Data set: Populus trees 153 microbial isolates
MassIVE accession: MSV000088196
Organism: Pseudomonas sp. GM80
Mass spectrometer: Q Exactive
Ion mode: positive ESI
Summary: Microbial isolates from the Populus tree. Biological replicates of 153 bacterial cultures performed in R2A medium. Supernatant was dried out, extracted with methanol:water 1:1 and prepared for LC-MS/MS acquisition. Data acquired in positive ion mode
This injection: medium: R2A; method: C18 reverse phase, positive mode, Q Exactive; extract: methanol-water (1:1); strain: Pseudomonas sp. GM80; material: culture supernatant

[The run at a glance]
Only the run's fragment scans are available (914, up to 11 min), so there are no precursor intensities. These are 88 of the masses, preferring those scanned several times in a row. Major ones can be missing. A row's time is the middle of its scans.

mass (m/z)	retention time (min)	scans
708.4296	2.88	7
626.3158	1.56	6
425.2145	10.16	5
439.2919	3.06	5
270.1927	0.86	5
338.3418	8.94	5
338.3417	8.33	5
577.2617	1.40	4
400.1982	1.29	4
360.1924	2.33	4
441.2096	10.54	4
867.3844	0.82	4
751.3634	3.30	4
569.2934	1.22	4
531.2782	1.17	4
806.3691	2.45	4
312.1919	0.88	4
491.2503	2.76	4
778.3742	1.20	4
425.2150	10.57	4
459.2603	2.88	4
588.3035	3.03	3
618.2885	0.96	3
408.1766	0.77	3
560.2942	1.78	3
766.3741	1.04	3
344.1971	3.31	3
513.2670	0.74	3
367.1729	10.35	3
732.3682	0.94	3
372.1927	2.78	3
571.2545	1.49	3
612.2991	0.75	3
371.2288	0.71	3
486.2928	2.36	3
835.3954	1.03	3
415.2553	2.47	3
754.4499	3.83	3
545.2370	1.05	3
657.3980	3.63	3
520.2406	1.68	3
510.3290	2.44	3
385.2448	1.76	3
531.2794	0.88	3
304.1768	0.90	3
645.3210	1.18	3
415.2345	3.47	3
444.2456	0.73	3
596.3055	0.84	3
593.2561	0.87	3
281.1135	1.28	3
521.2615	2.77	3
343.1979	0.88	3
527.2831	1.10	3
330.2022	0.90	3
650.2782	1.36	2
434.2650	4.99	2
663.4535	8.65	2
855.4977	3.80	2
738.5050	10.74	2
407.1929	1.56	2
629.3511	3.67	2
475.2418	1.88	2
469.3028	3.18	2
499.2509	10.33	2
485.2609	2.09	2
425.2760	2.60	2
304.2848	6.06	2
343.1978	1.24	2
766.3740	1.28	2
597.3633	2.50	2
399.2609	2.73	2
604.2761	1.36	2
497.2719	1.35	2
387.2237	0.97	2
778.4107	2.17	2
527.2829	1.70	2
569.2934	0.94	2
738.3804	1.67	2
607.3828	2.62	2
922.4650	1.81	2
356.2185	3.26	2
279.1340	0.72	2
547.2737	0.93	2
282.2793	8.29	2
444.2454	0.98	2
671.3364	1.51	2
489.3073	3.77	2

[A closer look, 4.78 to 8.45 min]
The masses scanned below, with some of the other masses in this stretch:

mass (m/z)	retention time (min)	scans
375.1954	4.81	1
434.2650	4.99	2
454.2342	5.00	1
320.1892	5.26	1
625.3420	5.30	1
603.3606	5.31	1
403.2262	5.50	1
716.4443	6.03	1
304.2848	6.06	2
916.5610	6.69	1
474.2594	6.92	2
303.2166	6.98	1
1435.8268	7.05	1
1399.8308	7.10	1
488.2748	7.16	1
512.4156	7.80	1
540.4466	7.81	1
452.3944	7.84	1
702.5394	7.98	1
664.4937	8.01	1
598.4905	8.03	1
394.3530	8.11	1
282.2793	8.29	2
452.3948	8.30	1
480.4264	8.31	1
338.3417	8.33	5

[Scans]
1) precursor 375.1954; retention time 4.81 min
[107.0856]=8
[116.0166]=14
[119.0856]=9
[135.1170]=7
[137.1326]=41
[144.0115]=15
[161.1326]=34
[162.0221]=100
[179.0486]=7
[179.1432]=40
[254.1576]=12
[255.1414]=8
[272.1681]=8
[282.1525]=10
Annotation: Ion C17H31N2O5S+, likely [M+H]+ of C17H30N2O5S; structure open. (p = 0.98). Likely class: Carboxylic acids and derivatives.
Fragment ions: 282.1525 = C15H24NO2S+ (C2H7NO3 lost); 272.1681 = C14H26NO2S+ (C3H5NO3 lost); 255.1414 = C14H23O2S+ (C3H8N2O3 lost); 254.1576 = C14H24NOS+ (C3H7NO4 lost); 179.1432 = C12H19O+ (C5H12N2O4S lost); 162.0221 = C5H8NO3S+; 161.1326 = C12H17+; 144.0115 = C5H6NO2S+; 137.1326 = C10H17+; 135.1170 = C10H15+; 119.0856 = C9H11+; 116.0166 = C4H6NOS+; 107.0856 = C8H11+

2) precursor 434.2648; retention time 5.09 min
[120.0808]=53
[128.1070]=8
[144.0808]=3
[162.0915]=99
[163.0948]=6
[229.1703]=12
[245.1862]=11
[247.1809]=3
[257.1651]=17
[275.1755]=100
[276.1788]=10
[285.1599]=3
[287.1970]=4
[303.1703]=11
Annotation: Ion C23H36N3O5+, likely [M+H]+ of C23H35N3O5; structure open. (p = 0.99).
Fragment ions: 303.1703 = C17H23N2O3+ (C6H13NO2 lost); 287.1970 = C14H27N2O4+ (C9H9NO lost); 275.1755 = C16H23N2O2+ (C7H13NO3 lost); 257.1651 = C16H21N2O+ (C7H15NO4 lost); 245.1862 = C12H25N2O3+ (C11H11NO2 lost); 229.1703 = C15H21N2+; 162.0915 = C10H12NO+; 128.1070 = C7H14NO+

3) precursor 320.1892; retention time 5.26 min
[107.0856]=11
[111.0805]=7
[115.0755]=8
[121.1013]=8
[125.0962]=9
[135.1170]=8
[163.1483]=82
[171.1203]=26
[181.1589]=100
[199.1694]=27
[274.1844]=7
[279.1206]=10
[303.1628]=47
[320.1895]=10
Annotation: Composition C15H30NO4S+; not identified further. (p = 0.99). Likely class: Carboxylic acids and derivatives.
Fragment ions: 320.1895 = C15H30NO4S+ (precursor); 303.1628 = C15H27O4S+ (NH3 lost); 274.1844 = C14H28NO2S+ (CH2O2 lost); 199.1694 = C12H23O2+ (C3H7NO2S lost); 181.1589 = C12H21O+ (C3H9NO3S lost); 171.1203 = C10H19S+ (C5H11NO4 lost); 163.1483 = C12H19+; 135.1170 = C10H15+; 125.0962 = C8H13O+ (C7H17NO3S lost); 121.1013 = C9H13+; 115.0755 = C6H11O2+; 111.0805 = C7H11O+; 107.0856 = C8H11+

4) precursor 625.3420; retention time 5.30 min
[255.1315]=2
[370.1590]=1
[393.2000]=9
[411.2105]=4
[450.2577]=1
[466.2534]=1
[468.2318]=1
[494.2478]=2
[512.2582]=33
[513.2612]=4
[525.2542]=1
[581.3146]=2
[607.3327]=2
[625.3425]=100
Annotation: Ion C28H50N4NaO10+, likely [M+Na]+ of C28H50N4O10; structure open. Another ion of the same compound would help confirm this. (p = 0.92).
Fragment ions: 625.3425 = C28H50N4NaO10+ (precursor); 607.3327 = C28H48N4NaO9+ (H2O lost); 581.3146 = C26H46N4NaO9+ (C2H4O lost); 512.2582 = C22H39N3NaO9+ (C6H11NO lost); 494.2478 = C22H37N3NaO8+ (C6H13NO2 lost); 468.2318 = C20H35N3NaO8+ (C8H15NO2 lost); 393.2000 = C18H30N2NaO6+; 255.1315 = C10H20N2NaO4+

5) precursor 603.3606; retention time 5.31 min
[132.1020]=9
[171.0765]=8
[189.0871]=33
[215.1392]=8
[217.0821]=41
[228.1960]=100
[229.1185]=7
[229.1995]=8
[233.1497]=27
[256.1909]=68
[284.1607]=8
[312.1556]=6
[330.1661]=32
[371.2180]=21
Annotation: Comes out with scan 4, and the two masses fit one molecule, C28H50N4O10, as [M+Na]+ there and [M+H]+ here. That would make the ion C28H51N4O10+.
Fragment ions: 371.2180 = C18H31N2O6+; 330.1661 = C14H24N3O6+; 312.1556 = C14H22N3O5+; 284.1607 = C13H22N3O4+; 256.1909 = C14H26NO3+; 233.1497 = C10H21N2O4+; 229.1185 = C10H17N2O4+; 228.1960 = C13H26NO2+; 217.0821 = C8H13N2O5+; 215.1392 = C10H19N2O3+; 189.0871 = C7H13N2O4+; 171.0765 = C7H11N2O3+; 132.1020 = C6H14NO2+

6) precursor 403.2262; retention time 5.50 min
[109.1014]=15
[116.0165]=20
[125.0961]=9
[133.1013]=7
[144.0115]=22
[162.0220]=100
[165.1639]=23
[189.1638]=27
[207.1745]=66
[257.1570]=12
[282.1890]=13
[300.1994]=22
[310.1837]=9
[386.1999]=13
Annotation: Composition C19H35N2O5S+; not identified further. (p = 0.97). Likely class: Carboxylic acids and derivatives.
Fragment ions: 386.1999 = C19H32NO5S+ (NH3 lost); 310.1837 = C17H28NO2S+ (C2H7NO3 lost); 300.1994 = C16H30NO2S+ (C3H5NO3 lost); 282.1890 = C16H28NOS+ (C3H7NO4 lost); 257.1570 = C14H25O2S+ (C5H10N2O3 lost); 207.1745 = C14H23O+ (C5H12N2O4S lost); 189.1638 = C14H21+; 165.1639 = C12H21+; 162.0220 = C5H8NO3S+; 144.0115 = C5H6NO2S+; 133.1013 = C10H13+; 125.0961 = C8H13O+; 116.0165 = C4H6NOS+; 109.1014 = C8H13+

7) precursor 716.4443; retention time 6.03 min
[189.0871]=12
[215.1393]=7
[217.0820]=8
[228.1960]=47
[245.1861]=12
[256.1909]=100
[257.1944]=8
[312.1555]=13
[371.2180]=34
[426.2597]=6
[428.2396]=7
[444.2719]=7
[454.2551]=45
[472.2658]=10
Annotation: Ion C34H62N5O11+, likely [M+H]+ of C34H61N5O11; structure open. (p = 0.90).
Fragment ions: 472.2658 = C22H38N3O8+; 454.2551 = C22H36N3O7+; 444.2719 = C21H38N3O7+; 428.2396 = C20H34N3O7+; 426.2597 = C21H36N3O6+; 371.2180 = C18H31N2O6+; 312.1555 = C14H22N3O5+; 256.1909 = C14H26NO3+; 245.1861 = C12H25N2O3+; 228.1960 = C13H26NO2+; 217.0820 = C8H13N2O5+; 215.1393 = C10H19N2O3+; 189.0871 = C7H13N2O4+

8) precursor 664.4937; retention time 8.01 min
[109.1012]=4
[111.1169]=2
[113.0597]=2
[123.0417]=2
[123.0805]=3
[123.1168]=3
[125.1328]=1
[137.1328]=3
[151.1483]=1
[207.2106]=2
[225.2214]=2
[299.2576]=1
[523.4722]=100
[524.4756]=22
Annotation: phosphatidylethanolamine; PE 30:0; C35H70NO8P; [M+H]+. Only the total of carbons and double bonds is known.
Fragment ions: 523.4722 = C33H63O4+ (C2H8NO4P lost); 109.1012 = C8H13+

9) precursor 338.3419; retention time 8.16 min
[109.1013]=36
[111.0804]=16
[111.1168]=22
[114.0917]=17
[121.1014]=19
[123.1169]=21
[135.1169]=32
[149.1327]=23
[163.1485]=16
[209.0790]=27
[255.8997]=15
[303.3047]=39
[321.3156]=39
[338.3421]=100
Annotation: C22H43NO, [M+H]+: FA 22:1 amide or an isomer (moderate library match). The chain is known only by its carbons and double bonds. Compound class: fatty acid amide.
Fragment ions: 338.3421 = C22H44NO+ (precursor); 321.3156 = C22H41O+ (NH3 lost); 303.3047 = C22H39+ (H2O + NH3 lost); 163.1485 = C12H19+; 149.1327 = C11H17+; 135.1169 = C10H15+; 123.1169 = C9H15+; 121.1014 = C9H13+; 114.0917 = C6H12NO+; 111.1168 = C8H15+; 109.1013 = C8H13+

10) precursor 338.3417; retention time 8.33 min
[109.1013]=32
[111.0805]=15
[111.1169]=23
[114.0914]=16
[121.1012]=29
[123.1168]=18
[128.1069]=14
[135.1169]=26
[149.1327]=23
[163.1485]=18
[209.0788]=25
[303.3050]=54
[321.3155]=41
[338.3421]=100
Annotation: Tentative: FA 22:1 amide (C22H43NO, [M+H]+). The chain is known only by its carbons and double bonds. Compound class: fatty acid amide.
Fragment ions: 338.3421 = C22H44NO+ (precursor); 321.3155 = C22H41O+ (NH3 lost); 303.3050 = C22H39+ (H2O + NH3 lost); 163.1485 = C12H19+; 149.1327 = C11H17+; 135.1169 = C10H15+; 128.1069 = C7H14NO+; 123.1168 = C9H15+; 121.1012 = C9H13+; 114.0914 = C6H12NO+; 111.1169 = C8H15+; 109.1013 = C8H13+

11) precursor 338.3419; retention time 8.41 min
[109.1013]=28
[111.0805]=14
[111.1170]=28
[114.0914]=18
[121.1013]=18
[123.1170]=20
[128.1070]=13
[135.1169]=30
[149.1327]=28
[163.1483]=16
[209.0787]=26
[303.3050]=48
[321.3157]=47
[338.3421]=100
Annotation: Tentative: FA 22:1 amide (C22H43NO, [M+H]+). The chain is known only by its carbons and double bonds. (fatty acid amide).
Fragment ions: 338.3421 = C22H44NO+ (precursor); 321.3157 = C22H41O+ (NH3 lost); 303.3050 = C22H39+ (H2O + NH3 lost); 163.1483 = C12H19+; 149.1327 = C11H17+; 135.1169 = C10H15+; 128.1070 = C7H14NO+; 123.1170 = C9H15+; 121.1013 = C9H13+; 114.0914 = C6H12NO+; 111.1170 = C8H15+; 109.1013 = C8H13+

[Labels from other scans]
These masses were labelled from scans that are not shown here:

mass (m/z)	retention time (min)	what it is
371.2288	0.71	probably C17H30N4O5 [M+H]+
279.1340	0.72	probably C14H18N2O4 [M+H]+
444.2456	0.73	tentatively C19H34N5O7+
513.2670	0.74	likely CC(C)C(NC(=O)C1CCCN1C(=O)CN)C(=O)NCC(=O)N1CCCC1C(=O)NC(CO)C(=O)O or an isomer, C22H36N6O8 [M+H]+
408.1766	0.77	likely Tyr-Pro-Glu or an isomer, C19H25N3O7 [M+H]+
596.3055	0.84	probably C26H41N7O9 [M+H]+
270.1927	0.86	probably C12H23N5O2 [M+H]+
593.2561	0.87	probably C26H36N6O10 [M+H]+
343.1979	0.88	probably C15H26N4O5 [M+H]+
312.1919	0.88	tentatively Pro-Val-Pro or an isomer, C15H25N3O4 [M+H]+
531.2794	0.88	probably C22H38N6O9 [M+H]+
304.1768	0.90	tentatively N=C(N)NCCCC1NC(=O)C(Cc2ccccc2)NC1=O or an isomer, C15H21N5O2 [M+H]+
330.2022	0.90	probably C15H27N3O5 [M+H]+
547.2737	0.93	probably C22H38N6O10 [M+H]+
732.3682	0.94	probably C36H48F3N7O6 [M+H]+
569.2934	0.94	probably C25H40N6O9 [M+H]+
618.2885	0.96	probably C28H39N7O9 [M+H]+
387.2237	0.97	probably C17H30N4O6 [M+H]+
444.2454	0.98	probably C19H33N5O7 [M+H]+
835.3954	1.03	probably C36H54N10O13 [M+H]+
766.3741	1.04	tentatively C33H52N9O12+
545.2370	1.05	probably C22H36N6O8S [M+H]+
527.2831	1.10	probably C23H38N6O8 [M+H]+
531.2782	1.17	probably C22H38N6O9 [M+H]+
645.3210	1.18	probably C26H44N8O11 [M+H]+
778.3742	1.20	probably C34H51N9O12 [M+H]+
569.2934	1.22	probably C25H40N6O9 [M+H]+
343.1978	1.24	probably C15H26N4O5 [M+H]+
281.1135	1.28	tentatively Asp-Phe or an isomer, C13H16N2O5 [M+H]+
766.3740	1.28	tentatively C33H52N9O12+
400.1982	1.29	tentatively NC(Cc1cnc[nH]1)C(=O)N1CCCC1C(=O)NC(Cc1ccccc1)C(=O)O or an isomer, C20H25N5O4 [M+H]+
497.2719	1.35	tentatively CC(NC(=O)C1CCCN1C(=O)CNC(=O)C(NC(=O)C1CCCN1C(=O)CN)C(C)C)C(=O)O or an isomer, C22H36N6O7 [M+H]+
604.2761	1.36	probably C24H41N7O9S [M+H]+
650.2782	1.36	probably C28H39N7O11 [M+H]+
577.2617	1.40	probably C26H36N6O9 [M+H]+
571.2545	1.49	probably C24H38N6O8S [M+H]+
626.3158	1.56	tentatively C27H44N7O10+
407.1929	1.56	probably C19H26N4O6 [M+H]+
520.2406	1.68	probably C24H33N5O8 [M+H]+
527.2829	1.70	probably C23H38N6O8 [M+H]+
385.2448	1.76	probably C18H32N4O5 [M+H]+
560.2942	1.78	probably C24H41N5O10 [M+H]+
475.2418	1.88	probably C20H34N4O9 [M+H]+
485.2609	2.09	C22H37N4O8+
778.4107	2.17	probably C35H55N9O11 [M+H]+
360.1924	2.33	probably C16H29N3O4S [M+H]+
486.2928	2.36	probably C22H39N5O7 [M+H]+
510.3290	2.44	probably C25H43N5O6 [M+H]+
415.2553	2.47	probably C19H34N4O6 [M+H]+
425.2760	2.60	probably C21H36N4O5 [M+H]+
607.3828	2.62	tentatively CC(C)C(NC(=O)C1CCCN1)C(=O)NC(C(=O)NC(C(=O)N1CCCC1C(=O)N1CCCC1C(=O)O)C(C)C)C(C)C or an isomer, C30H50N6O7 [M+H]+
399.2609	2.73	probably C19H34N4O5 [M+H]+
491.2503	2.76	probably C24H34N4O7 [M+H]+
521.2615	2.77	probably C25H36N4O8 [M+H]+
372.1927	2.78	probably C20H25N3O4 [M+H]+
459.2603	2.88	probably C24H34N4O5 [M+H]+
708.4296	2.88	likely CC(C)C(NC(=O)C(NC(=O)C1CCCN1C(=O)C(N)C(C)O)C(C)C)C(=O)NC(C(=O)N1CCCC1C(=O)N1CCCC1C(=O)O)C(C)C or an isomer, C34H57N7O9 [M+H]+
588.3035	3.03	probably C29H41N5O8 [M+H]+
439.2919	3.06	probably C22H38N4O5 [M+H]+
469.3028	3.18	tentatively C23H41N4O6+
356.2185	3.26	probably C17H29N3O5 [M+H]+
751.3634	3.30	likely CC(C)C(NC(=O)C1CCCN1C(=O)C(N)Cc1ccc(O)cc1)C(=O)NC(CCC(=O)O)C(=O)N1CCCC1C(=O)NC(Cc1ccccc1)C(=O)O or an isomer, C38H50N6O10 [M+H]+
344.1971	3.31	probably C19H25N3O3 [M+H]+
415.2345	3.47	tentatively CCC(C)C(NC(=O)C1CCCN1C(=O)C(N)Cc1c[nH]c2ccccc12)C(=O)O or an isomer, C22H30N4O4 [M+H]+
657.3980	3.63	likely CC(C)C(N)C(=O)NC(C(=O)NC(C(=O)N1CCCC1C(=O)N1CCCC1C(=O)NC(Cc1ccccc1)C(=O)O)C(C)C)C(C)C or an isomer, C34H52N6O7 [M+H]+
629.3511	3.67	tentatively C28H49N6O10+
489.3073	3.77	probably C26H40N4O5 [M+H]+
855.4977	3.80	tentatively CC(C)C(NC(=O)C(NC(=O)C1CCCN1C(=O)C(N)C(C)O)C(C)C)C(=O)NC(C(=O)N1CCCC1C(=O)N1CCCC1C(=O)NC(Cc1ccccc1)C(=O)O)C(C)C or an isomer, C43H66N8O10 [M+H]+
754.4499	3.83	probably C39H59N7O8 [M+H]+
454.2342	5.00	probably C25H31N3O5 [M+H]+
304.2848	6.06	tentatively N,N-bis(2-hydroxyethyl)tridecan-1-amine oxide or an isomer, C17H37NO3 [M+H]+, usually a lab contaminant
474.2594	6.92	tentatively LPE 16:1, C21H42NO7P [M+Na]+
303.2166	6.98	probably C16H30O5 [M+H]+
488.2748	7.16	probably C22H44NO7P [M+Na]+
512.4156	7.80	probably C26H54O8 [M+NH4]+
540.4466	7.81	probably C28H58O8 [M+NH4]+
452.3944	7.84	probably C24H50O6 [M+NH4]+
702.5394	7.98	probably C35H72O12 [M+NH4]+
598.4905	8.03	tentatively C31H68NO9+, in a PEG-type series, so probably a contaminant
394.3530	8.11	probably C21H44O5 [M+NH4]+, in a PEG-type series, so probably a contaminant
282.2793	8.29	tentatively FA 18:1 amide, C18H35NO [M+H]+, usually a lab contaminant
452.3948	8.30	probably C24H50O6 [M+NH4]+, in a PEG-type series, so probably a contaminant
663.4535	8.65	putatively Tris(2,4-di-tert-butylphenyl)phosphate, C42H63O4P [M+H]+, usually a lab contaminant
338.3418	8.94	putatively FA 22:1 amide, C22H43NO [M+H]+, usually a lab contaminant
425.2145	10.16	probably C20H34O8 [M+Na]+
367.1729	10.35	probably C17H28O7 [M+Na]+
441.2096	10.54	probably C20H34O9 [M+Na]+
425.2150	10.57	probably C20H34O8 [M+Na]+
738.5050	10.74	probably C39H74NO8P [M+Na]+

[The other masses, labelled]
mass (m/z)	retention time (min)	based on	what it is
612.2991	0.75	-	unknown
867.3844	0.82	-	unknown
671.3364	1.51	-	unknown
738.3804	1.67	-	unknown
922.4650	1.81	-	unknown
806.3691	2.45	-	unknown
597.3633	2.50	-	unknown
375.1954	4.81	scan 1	probably C17H30N2O5S [M+H]+
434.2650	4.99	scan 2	probably C23H35N3O5 [M+H]+
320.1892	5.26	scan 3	C15H30NO4S+
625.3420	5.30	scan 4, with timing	probably [M+Na]+ of the molecule that gives 603.3606 (C28H50N4O10)
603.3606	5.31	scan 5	probably C28H50N4O10 [M+H]+
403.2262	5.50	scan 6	C19H35N2O5S+
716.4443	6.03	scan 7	probably C34H61N5O11 [M+H]+
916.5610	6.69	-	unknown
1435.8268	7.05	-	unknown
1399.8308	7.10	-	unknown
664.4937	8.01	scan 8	PE 30:0, C35H70NO8P [M+H]+
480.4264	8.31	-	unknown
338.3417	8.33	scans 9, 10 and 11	tentatively FA 22:1 amide or an isomer, C22H43NO [M+H]+, usually a lab contaminant
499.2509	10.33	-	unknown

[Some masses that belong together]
- At 5.31 min, 2 masses probably come from one molecule, C28H50N4O10: 603.3606 [M+H]+ and 625.3420 [M+Na]+.